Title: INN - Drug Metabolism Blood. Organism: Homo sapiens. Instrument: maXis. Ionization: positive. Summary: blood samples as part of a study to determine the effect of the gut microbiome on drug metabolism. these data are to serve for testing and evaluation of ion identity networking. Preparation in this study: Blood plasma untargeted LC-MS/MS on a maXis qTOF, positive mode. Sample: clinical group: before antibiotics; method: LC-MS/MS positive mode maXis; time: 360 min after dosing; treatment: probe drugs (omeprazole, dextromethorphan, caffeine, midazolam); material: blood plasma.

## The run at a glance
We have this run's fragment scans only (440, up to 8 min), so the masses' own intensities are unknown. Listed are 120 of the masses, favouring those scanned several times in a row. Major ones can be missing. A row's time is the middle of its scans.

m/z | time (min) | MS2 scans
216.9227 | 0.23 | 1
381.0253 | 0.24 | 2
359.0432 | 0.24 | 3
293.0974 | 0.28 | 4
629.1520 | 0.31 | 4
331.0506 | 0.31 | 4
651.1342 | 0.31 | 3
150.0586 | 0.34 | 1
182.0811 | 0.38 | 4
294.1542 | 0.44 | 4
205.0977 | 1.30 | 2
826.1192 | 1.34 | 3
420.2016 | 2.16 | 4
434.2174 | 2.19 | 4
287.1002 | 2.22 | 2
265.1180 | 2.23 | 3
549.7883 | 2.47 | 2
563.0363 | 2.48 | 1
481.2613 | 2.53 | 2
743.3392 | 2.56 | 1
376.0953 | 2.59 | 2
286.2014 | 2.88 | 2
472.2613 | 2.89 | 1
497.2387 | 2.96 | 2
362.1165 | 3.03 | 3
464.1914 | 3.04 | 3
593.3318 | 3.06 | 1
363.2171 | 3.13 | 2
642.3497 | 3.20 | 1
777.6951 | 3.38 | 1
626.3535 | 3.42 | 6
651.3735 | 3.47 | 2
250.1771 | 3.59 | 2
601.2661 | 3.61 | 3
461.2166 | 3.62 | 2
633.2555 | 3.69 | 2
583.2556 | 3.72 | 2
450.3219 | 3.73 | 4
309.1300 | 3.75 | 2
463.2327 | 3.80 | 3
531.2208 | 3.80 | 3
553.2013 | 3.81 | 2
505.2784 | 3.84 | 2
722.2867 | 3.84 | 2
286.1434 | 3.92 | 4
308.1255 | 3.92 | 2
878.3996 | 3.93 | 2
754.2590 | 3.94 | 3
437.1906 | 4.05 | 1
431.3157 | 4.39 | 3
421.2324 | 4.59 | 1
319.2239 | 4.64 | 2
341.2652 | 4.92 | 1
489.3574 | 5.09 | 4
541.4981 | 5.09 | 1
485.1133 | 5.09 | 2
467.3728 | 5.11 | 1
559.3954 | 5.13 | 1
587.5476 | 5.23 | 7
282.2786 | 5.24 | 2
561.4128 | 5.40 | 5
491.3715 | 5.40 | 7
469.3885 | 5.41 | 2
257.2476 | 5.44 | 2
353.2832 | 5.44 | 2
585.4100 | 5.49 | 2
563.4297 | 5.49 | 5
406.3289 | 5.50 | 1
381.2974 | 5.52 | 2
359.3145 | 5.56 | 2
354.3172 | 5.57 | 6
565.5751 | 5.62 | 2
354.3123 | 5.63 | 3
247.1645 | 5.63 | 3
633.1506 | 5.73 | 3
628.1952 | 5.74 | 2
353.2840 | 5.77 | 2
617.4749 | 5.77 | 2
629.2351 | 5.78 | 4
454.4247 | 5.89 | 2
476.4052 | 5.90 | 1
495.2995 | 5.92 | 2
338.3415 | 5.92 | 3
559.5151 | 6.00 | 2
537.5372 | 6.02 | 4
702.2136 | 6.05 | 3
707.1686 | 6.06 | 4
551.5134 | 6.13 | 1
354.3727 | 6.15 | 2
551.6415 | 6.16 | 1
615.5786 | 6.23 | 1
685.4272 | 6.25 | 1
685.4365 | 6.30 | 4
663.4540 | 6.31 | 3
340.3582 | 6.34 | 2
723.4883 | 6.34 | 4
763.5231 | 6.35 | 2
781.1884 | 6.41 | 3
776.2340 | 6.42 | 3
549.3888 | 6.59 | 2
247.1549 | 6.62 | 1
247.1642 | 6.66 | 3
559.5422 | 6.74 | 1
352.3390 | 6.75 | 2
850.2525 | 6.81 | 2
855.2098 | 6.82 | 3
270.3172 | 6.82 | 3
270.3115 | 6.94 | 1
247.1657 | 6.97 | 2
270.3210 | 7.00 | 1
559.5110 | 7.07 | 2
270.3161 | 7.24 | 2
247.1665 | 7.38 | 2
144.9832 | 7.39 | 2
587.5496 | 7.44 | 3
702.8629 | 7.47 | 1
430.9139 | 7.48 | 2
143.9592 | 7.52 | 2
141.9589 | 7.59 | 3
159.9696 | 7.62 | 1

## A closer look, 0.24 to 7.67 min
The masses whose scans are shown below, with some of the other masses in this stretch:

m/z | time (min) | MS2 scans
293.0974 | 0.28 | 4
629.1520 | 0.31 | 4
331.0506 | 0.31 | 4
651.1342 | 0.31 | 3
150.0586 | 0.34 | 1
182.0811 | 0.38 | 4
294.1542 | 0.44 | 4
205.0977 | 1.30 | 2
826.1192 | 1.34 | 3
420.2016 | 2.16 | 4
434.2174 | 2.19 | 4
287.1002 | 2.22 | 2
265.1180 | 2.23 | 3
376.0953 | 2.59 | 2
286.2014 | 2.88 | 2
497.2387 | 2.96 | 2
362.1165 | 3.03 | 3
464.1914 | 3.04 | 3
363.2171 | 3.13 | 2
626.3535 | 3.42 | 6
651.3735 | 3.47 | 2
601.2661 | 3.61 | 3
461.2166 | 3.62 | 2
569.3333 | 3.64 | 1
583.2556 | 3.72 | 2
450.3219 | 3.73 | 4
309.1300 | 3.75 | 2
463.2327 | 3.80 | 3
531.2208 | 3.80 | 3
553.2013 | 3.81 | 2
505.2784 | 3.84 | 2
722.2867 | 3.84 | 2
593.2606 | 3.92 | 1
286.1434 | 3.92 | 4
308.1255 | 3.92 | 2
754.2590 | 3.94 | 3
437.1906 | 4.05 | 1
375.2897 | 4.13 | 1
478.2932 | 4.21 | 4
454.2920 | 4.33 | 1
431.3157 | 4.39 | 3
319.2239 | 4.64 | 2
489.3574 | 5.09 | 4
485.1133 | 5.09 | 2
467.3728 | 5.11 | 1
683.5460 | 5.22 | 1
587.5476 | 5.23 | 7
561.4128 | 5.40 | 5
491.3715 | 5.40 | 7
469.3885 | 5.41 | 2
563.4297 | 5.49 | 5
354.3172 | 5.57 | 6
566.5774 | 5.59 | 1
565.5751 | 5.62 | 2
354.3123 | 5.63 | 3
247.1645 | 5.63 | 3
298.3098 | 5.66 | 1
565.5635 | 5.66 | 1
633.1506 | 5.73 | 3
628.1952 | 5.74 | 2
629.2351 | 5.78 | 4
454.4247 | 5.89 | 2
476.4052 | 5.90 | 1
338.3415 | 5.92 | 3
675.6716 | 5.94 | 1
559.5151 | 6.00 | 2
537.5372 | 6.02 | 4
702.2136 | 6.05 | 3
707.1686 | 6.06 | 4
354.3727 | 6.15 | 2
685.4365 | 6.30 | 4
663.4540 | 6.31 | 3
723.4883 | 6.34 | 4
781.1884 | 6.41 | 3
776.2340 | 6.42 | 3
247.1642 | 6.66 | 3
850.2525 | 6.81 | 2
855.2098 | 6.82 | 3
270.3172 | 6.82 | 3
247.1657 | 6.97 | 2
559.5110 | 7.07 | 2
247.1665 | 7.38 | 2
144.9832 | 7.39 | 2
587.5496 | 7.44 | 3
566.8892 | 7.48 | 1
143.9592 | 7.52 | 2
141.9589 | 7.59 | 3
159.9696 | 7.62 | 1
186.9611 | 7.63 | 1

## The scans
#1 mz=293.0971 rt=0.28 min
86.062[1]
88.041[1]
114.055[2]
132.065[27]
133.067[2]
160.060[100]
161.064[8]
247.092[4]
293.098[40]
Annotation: [M+H]+, C10H16N2O8, O=C(O)CN(CCN(CC(=O)O)CC(=O)O)CC(=O)O, EDTA [level 2].
Assigned peaks:
  86.062 C4H8NO+
  114.055 C5H8NO2+
  132.065 C5H10NO3+
  160.060 C6H10NO4+ (*CCN(CC(=O)O)CC(=O)O)
  247.092 C9H15N2O6+ (CH2O2 lost)
  293.098 C10H17N2O8+ (precursor)

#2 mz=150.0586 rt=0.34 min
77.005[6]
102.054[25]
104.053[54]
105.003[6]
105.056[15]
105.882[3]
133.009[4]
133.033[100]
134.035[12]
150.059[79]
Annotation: Best structure, with high confidence: Methionine, CSCCC(N)C(=O)O (C5H11NO2S, [M+H]+).
Possible structures for C5H11NO2S [M+H]+ (probability):
  Methionine, CSCCC(N)C(=O)O 0.90
  something else 0.10
Assigned peaks:
  77.005 C2H5OS+ (C3H7NO lost)
  102.054 C4H8NO2+ (CH4S lost)
  104.053 C4H10NS+ (CH2O2 lost)
  133.033 C5H9O2S+ (NH3 lost)
  150.059 C5H12NO2S+ (precursor)

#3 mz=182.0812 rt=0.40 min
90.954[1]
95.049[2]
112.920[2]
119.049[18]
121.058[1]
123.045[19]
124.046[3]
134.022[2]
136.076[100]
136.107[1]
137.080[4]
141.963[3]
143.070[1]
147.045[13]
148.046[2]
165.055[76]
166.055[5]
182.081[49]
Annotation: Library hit: Tyrosine; C9H11NO3; [M+H]+; NC(Cc1ccc(O)cc1)C(=O)O.
Assigned peaks:
  119.049 C8H7O+ (CH5NO2 lost)
  123.045 C7H7O2+ (C2H5NO lost)
  136.076 C8H10NO+ (CH2O2 lost)
  147.045 C9H7O2+ (H2O + NH3 lost)
  165.055 C9H9O3+ (NH3 lost)
  182.081 C9H12NO3+ (precursor)

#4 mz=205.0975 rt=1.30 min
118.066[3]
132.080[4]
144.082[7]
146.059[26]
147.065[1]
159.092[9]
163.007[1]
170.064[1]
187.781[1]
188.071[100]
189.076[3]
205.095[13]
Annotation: [M+H]+ of Tryptophan (C11H12N2O2); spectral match. NC(Cc1c[nH]c2ccccc12)C(=O)O Alternative with the same formula: O=C(O)CNCc1c[nH]c2ccccc12.
Assigned peaks:
  118.066 C8H8N+ (C3H5NO2 lost)
  132.080 C9H10N+ (C2H3NO2 lost)
  144.082 C10H10N+ (CH3NO2 lost)
  146.059 C9H8NO+ (C2H5NO lost)
  159.092 C10H11N2+ (CH2O2 lost)
  188.071 C11H10NO2+ (NH3 lost)
  205.095 C11H13N2O2+ (precursor)

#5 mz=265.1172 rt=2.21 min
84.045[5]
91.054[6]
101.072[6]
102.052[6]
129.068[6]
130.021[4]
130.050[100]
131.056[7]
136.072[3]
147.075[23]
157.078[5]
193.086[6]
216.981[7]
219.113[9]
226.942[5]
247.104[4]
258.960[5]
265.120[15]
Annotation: Level 3: C13H16N2O4 | [M+H]+ | Phenylacetylglutamine or isomer | NC(=O)CCC(NC(=O)Cc1ccccc1)C(=O)O.
Assigned peaks:
  84.045 C4H6NO+
  91.054 C7H7+
  101.072 C4H9N2O+
  129.068 C5H9N2O2+
  130.050 C5H8NO3+
  147.075 C5H11N2O3+
  219.113 C12H15N2O2+ (CH2O2 lost)
  265.120 C13H17N2O4+ (precursor)

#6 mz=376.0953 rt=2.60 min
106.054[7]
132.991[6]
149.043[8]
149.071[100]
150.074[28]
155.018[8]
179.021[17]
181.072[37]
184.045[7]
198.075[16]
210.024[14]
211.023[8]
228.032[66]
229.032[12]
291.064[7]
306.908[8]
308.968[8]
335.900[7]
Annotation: C17H17N3O5S, [M+H]+: COc1ccc2[nH]c(S(=O)Cc3ncc(C(=O)O)c(OC)c3C)nc2c1 or an isomer (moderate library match).
Assigned peaks:
  149.071 C8H9N2O+
  198.075 C9H12NO4+
  211.023 C13H7OS+
  228.032 C9H10NO4S+
  229.032 C13H9O2S+

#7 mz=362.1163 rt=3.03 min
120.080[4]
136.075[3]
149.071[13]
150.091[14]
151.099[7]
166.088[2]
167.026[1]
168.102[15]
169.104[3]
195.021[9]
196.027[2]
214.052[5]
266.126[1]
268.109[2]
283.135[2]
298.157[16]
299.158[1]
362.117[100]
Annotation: Level 3: C17H19N3O4S | [M+H]+ | Omeprazole sulfone or isomer | O=S(=O)(Cc1ncc(C)c(OC)c1C)c1nc2cc(OC)ccc2[nH]1.
Assigned peaks:
  120.080 C8H10N+
  136.075 C8H10NO+
  149.071 C8H9N2O+
  150.091 C9H12NO+
  166.088 C9H12NO2+
  168.102 C9H14NO2+
  298.157 C17H20N3O2+ (O2S lost)
  362.117 C17H20N3O4S+ (precursor)

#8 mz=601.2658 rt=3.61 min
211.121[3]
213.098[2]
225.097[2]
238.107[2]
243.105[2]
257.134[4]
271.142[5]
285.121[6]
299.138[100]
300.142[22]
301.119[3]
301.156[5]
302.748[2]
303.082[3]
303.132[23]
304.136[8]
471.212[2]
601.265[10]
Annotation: Ion formula C33H37N4O7+; adduct and structure open.

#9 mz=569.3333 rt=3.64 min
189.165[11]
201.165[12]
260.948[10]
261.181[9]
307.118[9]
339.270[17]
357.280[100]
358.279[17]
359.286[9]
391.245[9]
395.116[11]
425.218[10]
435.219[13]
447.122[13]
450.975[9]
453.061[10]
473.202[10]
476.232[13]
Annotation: Ion formula C30H49O10+; adduct and structure open. Likely class: Steroids and steroid derivatives.
Possible structures for C30H48O10 [M+H]+ (probability):
  deoxycholic acid 3-glucuronide, CC(CCC(=O)O)C1CCC2C3CCC4CC(OC5OC(C(=O)O)C(O)C(O)C5O)CCC4(C)C3CC(O)C12C 0.06
  chenodeoxycholoyl-24-O-(beta-glucuronate), CC(CCC(=O)OC1OC(C(=O)O)C(O)C(O)C1O)C1CCC2C3C(O)CC4CC(O)CCC4(C)C3CCC12C 0.05
  something else 0.89
Assigned peaks:
  189.165 C14H21+
  201.165 C15H21+
  307.118 C16H19O6+
  339.270 C24H35O+
  357.280 C24H37O2+
  391.245 C23H35O5+
  425.218 C22H33O8+
  435.219 C20H35O10+

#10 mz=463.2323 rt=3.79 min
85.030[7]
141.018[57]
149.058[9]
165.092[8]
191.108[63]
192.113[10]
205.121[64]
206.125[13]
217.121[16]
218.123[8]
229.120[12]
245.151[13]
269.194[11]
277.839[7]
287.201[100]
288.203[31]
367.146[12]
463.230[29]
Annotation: Ion formula C25H35O8+; adduct and structure open.
Assigned peaks:
  85.030 C4H5O2+
  141.018 C6H5O4+
  149.058 C9H9O2+
  165.092 C10H13O2+
  191.108 C12H15O2+
  205.121 C13H17O2+
  217.121 C14H17O2+
  229.120 C15H17O2+
  245.151 C16H21O2+
  287.201 C19H27O2+
  463.230 C25H35O8+ (precursor)

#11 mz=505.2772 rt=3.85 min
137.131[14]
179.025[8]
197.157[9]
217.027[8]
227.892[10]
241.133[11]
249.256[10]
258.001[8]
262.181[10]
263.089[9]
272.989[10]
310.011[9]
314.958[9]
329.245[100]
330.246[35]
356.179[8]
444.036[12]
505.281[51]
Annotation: Tentative composition C26H42NaO8+.
Assigned peaks:
  329.245 C20H34NaO2+
  505.281 C26H42NaO8+ (precursor)

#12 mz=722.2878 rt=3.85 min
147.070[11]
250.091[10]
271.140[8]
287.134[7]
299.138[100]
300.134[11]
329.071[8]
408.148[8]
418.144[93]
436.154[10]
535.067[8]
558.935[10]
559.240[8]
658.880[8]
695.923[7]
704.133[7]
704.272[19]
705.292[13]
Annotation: Losses from the precursor: H2O to 704.272. Candidate ion formulas, none certain: C31H48NO18+ 0.24.

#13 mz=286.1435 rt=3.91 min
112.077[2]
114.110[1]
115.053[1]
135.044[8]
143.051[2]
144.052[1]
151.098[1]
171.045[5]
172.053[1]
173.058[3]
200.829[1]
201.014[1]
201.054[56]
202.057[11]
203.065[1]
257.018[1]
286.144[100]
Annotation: [M+H]+, C17H19NO3, O=C(C=CC=Cc1ccc2c(c1)OCO2)N1CCCCC1, Piperine [level 2].
Assigned peaks:
  112.077 C6H10NO+ (*C(=O)N1CCCCC1)
  115.053 C9H7+
  135.044 C8H7O2+
  171.045 C11H7O2+
  173.058 C11H9O2+ (*C=CC=Cc1ccc2c(c1)OCO2)
  201.054 C12H9O3+ (*C(=O)C=CC=Cc1ccc2c(c1)OCO2)
  286.144 C17H20NO3+ (precursor)

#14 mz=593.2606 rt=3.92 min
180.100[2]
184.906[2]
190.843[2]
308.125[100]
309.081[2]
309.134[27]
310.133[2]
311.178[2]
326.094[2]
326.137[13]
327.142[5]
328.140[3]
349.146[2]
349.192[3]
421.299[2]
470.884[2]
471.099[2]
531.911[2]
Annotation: Elutes with scan 13, and the two masses fit one molecule, C17H19NO3, as [M+H]+ there and [2M+Na]+ here. So this ion is probably C34H38N2NaO6+.

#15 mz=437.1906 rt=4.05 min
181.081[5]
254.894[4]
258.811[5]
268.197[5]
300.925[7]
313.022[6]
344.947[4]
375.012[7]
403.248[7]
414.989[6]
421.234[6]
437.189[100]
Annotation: Tentative composition C24H30NaO6+. Another ion of the same compound would help confirm this.

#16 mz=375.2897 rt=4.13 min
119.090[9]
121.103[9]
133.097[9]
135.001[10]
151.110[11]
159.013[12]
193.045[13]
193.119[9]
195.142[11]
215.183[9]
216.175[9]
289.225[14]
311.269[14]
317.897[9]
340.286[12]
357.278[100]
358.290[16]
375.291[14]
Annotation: Ion formula C24H39O3+; adduct and structure open.
Assigned peaks:
  151.110 C10H15O+
  357.278 C24H37O2+ (H2O lost)
  375.291 C24H39O3+ (precursor)

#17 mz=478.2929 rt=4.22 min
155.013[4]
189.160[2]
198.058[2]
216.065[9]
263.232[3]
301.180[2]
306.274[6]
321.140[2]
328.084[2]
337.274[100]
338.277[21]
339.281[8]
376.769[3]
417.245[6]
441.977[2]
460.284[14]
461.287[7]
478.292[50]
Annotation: [M+H]+ of LPE 18:2, C23H44NO7P (rule-based lipid annotation).
Assigned peaks:
  337.274 C21H37O3+
  417.245 C21H38O6P+ (C2H7NO lost)
  460.284 C23H43NO6P+ (H2O lost)
  478.292 C23H45NO7P+ (precursor)

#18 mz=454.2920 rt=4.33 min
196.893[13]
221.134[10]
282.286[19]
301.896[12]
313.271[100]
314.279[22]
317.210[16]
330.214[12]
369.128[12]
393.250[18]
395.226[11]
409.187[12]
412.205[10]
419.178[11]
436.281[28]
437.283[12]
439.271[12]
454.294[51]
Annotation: lysophosphatidylethanolamine; LPE 16:0; C21H44NO7P; [M+H]+. Branching and the place of the chain on the backbone are not determined.
Assigned peaks:
  221.134 C17H17+
  313.271 C19H37O3+
  317.210 C20H29O3+
  436.281 C21H43NO6P+ (H2O lost)

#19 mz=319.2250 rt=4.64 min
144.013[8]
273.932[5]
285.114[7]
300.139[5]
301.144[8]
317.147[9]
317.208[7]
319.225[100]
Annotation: Tentative composition C20H31O3+. This scan alone may not settle the call.

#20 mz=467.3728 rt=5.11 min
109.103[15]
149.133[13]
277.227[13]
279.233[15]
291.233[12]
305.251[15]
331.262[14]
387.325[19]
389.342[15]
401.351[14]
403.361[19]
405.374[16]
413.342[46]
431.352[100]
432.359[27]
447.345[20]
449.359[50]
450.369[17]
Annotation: Tentative composition C28H51O5+.
Assigned peaks:
  109.103 C8H13+
  149.133 C11H17+
  279.233 C18H31O2+
  291.233 C19H31O2+
  305.251 C20H33O2+
  387.325 C26H43O2+
  389.342 C26H45O2+ (C2H6O3 lost)
  403.361 C27H47O2+ (CH2O2 + H2O lost)
  405.374 C27H49O2+ (CH2O3 lost)
  413.342 C28H45O2+ (3 H2O lost)
  431.352 C28H47O3+ (2 H2O lost)
  449.359 C28H49O4+ (H2O lost)

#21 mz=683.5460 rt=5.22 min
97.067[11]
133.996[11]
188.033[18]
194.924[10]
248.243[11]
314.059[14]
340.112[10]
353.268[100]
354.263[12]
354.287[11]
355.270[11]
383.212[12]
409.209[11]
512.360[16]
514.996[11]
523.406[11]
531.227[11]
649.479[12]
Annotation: Tentative composition C38H76NaO8+. This scan alone may not settle the call.

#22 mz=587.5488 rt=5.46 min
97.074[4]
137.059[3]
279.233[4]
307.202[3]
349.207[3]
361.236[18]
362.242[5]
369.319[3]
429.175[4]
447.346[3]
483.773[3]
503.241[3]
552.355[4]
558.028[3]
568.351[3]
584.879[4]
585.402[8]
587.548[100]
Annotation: Ion formula C36H72N2NaO2+; adduct and structure open. Another ion of the same compound would help confirm this.

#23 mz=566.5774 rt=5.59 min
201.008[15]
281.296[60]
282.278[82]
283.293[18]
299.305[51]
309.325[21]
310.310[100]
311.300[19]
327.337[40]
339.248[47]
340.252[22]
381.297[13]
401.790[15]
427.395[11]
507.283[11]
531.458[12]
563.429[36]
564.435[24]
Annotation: Tentative composition C36H73N2O2+. The selected precursor is its M+1 isotope peak.

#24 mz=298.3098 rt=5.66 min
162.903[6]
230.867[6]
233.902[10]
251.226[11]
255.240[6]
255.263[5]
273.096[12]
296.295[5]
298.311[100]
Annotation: Tentative composition C19H40NO+.

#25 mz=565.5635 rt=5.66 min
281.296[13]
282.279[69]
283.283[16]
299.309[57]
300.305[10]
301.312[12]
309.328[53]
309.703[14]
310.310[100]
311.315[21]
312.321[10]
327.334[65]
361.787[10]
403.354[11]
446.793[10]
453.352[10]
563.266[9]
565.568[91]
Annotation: Tentatively N-[2-(hexadecanoylamino)ethyl]octadecanamide, CCCCCCCCCCCCCCCCCC(=O)NCCNC(=O)CCCCCCCCCCCCCCC or a related isomer (C36H72N2O2, [M+H]+).
Possible structures for C36H72N2O2 [M+H]+ (probability):
  N-[2-(hexadecanoylamino)ethyl]octadecanamide, CCCCCCCCCCCCCCCCCC(=O)NCCNC(=O)CCCCCCCCCCCCCCC 0.40
  something else 0.60
Assigned peaks:
  281.296 C18H37N2+
  282.279 C18H36NO+
  299.309 C18H39N2O+
  309.328 C20H41N2+
  310.310 C20H40NO+
  327.334 C20H43N2O+
  565.568 C36H73N2O2+ (precursor)

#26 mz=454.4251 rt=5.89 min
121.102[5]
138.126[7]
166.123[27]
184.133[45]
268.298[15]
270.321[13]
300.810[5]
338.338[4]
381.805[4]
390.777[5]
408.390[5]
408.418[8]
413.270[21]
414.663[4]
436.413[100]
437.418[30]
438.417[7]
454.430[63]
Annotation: Tentatively 10-(octadecylamino)-10-oxodecanoic acid, CCCCCCCCCCCCCCCCCCNC(=O)CCCCCCCCC(=O)O or a related isomer (C28H55NO3, [M+H]+).
Assigned peaks:
  121.102 C9H13+
  138.126 C9H16N+
  166.123 C10H16NO+
  184.133 C10H18NO2+
  268.298 C18H38N+
  408.418 C27H54NO+ (CH2O2 lost)
  436.413 C28H54NO2+ (H2O lost)
  454.430 C28H56NO3+ (precursor)

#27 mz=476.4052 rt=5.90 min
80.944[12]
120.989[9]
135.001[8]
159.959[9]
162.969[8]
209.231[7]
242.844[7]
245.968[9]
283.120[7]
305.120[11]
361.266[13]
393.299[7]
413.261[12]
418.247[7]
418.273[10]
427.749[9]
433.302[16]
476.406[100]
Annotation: Elutes with scan 26, and together they fit one molecule, C28H55NO3, as [M+H]+ there and [M+Na]+ here. The ion is then C28H55NNaO3+.

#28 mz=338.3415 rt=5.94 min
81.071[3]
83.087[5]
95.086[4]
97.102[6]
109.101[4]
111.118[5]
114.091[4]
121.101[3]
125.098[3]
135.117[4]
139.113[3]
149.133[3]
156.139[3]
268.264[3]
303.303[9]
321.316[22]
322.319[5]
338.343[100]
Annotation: Lipid FA 22:1 amide (C22H43NO, [M+H]+), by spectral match.
Assigned peaks:
  81.071 C6H9+
  83.087 C6H11+
  95.086 C7H11+
  97.102 C7H13+
  109.101 C8H13+
  111.118 C8H15+
  114.091 C6H12NO+
  121.101 C9H13+
  135.117 C10H15+
  139.113 C9H15O+
  149.133 C11H17+
  156.139 C9H18NO+
  268.264 C17H34NO+ (C5H10 lost)
  303.303 C22H39+ (H2O + NH3 lost)
  321.316 C22H41O+ (NH3 lost)
  338.343 C22H44NO+ (precursor)

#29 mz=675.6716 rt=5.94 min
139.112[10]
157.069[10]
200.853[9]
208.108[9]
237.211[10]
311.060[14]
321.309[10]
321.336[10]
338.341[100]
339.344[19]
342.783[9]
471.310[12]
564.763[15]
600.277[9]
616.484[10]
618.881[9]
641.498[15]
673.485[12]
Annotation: Appears at about the same time as scan 28, and together they fit one molecule, C22H43NO, as [M+H]+ there and [2M+H]+ here. That would make the ion C44H87N2O2+.
Assigned peaks:
  139.112 C9H15O+
  338.341 C22H44NO+

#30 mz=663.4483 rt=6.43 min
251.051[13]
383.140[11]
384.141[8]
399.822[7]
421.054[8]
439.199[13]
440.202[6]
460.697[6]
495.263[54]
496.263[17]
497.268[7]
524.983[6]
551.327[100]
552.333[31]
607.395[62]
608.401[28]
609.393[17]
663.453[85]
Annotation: C42H63O4P, [M+H]+: Tris(2,4-di-tert-butylphenyl)phosphate or an isomer (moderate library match). CC(C)(C)c1ccc(OP(=O)(Oc2ccc(C(C)(C)C)cc2C(C)(C)C)Oc2ccc(C(C)(C)C)cc2C(C)(C)C)c(C(C)(C)C)c1.
Assigned peaks:
  383.140 C22H24O4P+
  439.199 C26H32O4P+
  495.263 C30H40O4P+
  551.327 C34H48O4P+
  607.395 C38H56O4P+ (C4H8 lost)
  663.453 C42H64O4P+ (precursor)

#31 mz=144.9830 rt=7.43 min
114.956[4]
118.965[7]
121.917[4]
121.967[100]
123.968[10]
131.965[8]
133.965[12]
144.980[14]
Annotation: Reads as inorganic or metal-containing ion. This scan alone may not settle the call.

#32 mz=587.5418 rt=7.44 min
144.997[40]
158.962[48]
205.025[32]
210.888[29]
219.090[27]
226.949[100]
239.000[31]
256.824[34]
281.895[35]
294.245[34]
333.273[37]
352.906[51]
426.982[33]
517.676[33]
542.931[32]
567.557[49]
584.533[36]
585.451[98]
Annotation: Tentative composition C36H72N2NaO2+. Another ion of the same compound would help confirm this.

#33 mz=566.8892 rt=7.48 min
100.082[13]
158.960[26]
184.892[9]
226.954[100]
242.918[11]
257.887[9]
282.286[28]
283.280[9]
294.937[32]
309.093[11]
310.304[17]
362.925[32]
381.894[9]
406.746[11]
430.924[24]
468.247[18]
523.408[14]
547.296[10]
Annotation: Reads as salt cluster ion. This scan alone may not settle the call.

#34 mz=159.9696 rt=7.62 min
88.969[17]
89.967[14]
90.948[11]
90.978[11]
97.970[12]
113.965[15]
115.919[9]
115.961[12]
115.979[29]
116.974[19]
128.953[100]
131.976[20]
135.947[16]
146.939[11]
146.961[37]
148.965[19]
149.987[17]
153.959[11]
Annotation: Reads as inorganic or metal-containing ion.

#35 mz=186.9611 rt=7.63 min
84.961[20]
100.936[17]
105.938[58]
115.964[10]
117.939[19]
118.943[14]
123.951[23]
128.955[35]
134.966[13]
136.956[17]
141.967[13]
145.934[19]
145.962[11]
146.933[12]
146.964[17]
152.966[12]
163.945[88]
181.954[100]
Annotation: Reads as inorganic or metal-containing ion. This scan alone may not settle the call.

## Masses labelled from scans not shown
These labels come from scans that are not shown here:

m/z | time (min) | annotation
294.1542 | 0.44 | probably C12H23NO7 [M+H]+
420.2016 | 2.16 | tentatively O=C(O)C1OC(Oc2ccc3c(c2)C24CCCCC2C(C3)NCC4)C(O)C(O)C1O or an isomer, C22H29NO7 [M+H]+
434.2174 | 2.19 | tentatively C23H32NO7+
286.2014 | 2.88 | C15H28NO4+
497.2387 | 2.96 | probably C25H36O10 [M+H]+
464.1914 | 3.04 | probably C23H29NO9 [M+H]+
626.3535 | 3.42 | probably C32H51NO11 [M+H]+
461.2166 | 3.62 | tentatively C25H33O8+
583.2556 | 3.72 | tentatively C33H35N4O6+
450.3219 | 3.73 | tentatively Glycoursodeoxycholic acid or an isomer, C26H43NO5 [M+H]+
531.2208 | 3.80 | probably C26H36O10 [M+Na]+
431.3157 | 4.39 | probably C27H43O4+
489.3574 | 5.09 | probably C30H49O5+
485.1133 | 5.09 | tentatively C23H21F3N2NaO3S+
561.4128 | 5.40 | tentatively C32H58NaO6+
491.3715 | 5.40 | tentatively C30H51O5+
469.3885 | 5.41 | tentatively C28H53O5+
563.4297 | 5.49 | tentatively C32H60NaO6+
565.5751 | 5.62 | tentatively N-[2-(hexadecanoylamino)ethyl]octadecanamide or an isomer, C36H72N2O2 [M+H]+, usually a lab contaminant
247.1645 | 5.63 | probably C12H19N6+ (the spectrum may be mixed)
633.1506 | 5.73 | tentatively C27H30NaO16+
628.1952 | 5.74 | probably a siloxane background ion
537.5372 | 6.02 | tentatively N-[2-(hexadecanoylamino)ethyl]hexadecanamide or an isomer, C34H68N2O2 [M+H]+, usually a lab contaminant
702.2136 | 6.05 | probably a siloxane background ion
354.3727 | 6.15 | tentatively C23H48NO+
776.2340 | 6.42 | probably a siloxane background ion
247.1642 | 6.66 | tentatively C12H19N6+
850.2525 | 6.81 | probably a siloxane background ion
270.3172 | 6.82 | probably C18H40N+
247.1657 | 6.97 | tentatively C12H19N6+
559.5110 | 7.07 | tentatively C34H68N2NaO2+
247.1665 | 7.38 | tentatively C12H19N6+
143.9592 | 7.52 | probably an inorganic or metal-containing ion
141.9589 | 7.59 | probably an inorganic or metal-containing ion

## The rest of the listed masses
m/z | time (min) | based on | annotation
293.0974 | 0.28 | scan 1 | putatively EDTA, C10H16N2O8 [M+H]+, usually a lab contaminant
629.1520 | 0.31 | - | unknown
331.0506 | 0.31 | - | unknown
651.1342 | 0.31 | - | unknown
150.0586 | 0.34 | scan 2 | Methionine, C5H11NO2S [M+H]+
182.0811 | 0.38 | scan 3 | putatively Tyrosine, C9H11NO3 [M+H]+
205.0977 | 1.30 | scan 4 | putatively Tryptophan or an isomer, C11H12N2O2 [M+H]+
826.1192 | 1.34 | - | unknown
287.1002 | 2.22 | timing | probably [M+Na]+ of the molecule that gives 265.1180 (tentatively Phenylacetylglutamine or an isomer)
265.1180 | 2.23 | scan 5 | tentatively Phenylacetylglutamine or an isomer, C13H16N2O4 [M+H]+
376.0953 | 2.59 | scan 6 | tentatively COc1ccc2[nH]c(S(=O)Cc3ncc(C(=O)O)c(OC)c3C)nc2c1 or an isomer, C17H17N3O5S [M+H]+
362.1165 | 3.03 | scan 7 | tentatively Omeprazole sulfone or an isomer, C17H19N3O4S [M+H]+
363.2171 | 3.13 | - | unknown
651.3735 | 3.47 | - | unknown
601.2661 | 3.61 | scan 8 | C33H37N4O7+
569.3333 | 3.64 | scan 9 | C30H49O10+
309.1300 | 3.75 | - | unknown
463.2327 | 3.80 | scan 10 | C25H35O8+
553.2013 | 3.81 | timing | probably [M+2Na-H]+ of the molecule that gives 531.2208 (C26H36O10)
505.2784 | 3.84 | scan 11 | tentatively C26H42NaO8+
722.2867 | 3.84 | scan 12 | unknown
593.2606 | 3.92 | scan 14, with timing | probably [2M+Na]+ of the molecule that gives 286.1434 (putatively Piperine)
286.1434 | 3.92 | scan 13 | putatively Piperine, C17H19NO3 [M+H]+
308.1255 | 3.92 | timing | probably [M+Na]+ of the molecule that gives 286.1434 (putatively Piperine)
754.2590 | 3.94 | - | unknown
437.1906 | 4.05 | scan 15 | tentatively C24H30NaO6+
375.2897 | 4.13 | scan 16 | C24H39O3+
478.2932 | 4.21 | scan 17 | LPE 18:2, C23H44NO7P [M+H]+
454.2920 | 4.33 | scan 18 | LPE 16:0, C21H44NO7P [M+H]+
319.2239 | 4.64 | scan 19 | tentatively C20H31O3+
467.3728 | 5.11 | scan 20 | tentatively C28H51O5+
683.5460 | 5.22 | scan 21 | tentatively C38H76NaO8+
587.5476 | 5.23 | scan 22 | probably C36H72N2NaO2+
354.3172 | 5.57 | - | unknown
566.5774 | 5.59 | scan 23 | perhaps an isotope peak of C36H73N2O2+
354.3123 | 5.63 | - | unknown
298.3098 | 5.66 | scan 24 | tentatively C19H40NO+
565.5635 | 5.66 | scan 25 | tentatively N-[2-(hexadecanoylamino)ethyl]octadecanamide or an isomer, C36H72N2O2 [M+H]+, usually a lab contaminant
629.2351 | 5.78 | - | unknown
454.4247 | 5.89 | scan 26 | tentatively 10-(octadecylamino)-10-oxodecanoic acid or an isomer, C28H55NO3 [M+H]+, usually a lab contaminant
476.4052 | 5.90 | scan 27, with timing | probably [M+Na]+ of the molecule that gives 454.4247 (tentatively 10-(octadecylamino)-10-oxodecanoic acid or an isomer), usually a lab contaminant
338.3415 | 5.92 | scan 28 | putatively FA 22:1 amide, C22H43NO [M+H]+, usually a lab contaminant
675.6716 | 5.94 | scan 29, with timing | probably [2M+H]+ of the molecule that gives 338.3415 (putatively FA 22:1 amide), usually a lab contaminant
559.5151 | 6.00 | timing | probably [M+Na]+ of the molecule that gives 537.5372 (tentatively N-[2-(hexadecanoylamino)ethyl]hexadecanamide or an isomer), usually a lab contaminant
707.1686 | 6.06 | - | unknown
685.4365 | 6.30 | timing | probably [M+Na]+ of the molecule that gives 663.4540 (tentatively Tris(2,4-di-tert-butylphenyl)phosphate or an isomer), usually a lab contaminant
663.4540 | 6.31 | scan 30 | tentatively Tris(2,4-di-tert-butylphenyl)phosphate or an isomer, C42H63O4P [M+H]+, usually a lab contaminant
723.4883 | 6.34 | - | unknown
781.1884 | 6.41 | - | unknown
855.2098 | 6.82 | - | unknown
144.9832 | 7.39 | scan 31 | probably an inorganic or metal-containing ion
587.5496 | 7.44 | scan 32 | tentatively C36H72N2NaO2+
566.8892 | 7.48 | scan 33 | probably a salt cluster ion
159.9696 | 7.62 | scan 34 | probably an inorganic or metal-containing ion
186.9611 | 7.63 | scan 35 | probably an inorganic or metal-containing ion

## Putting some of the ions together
- At 2.23 min, 2 masses probably come from one molecule, tentatively Phenylacetylglutamine or an isomer (C13H16N2O4): 265.1180 [M+H]+ and 287.1002 [M+Na]+.
- At 3.80 min, 2 masses probably come from one molecule, C26H36O10: 531.2208 [M+Na]+ and 553.2013 [M+2Na-H]+.
- At 3.92 min, 3 masses probably come from one molecule, putatively Piperine (C17H19NO3): 286.1434 [M+H]+, 308.1255 [M+Na]+ and 593.2606 [2M+Na]+.
- At 5.89 min, 2 masses probably come from one molecule, tentatively 10-(octadecylamino)-10-oxodecanoic acid or an isomer (C28H55NO3), usually a lab contaminant: 454.4247 [M+H]+ and 476.4052 [M+Na]+.
- At 5.92 min, 2 masses probably come from one molecule, putatively FA 22:1 amide (C22H43NO), usually a lab contaminant: 338.3415 [M+H]+ and 675.6716 [2M+H]+.
- At 6.02 min, 2 masses probably come from one molecule, tentatively N-[2-(hexadecanoylamino)ethyl]hexadecanamide or an isomer (C34H68N2O2), usually a lab contaminant: 537.5372 [M+H]+ and 559.5151 [M+Na]+.
- At 6.31 min, 2 masses probably come from one molecule, tentatively Tris(2,4-di-tert-butylphenyl)phosphate or an isomer (C42H63O4P), usually a lab contaminant: 663.4540 [M+H]+ and 685.4365 [M+Na]+.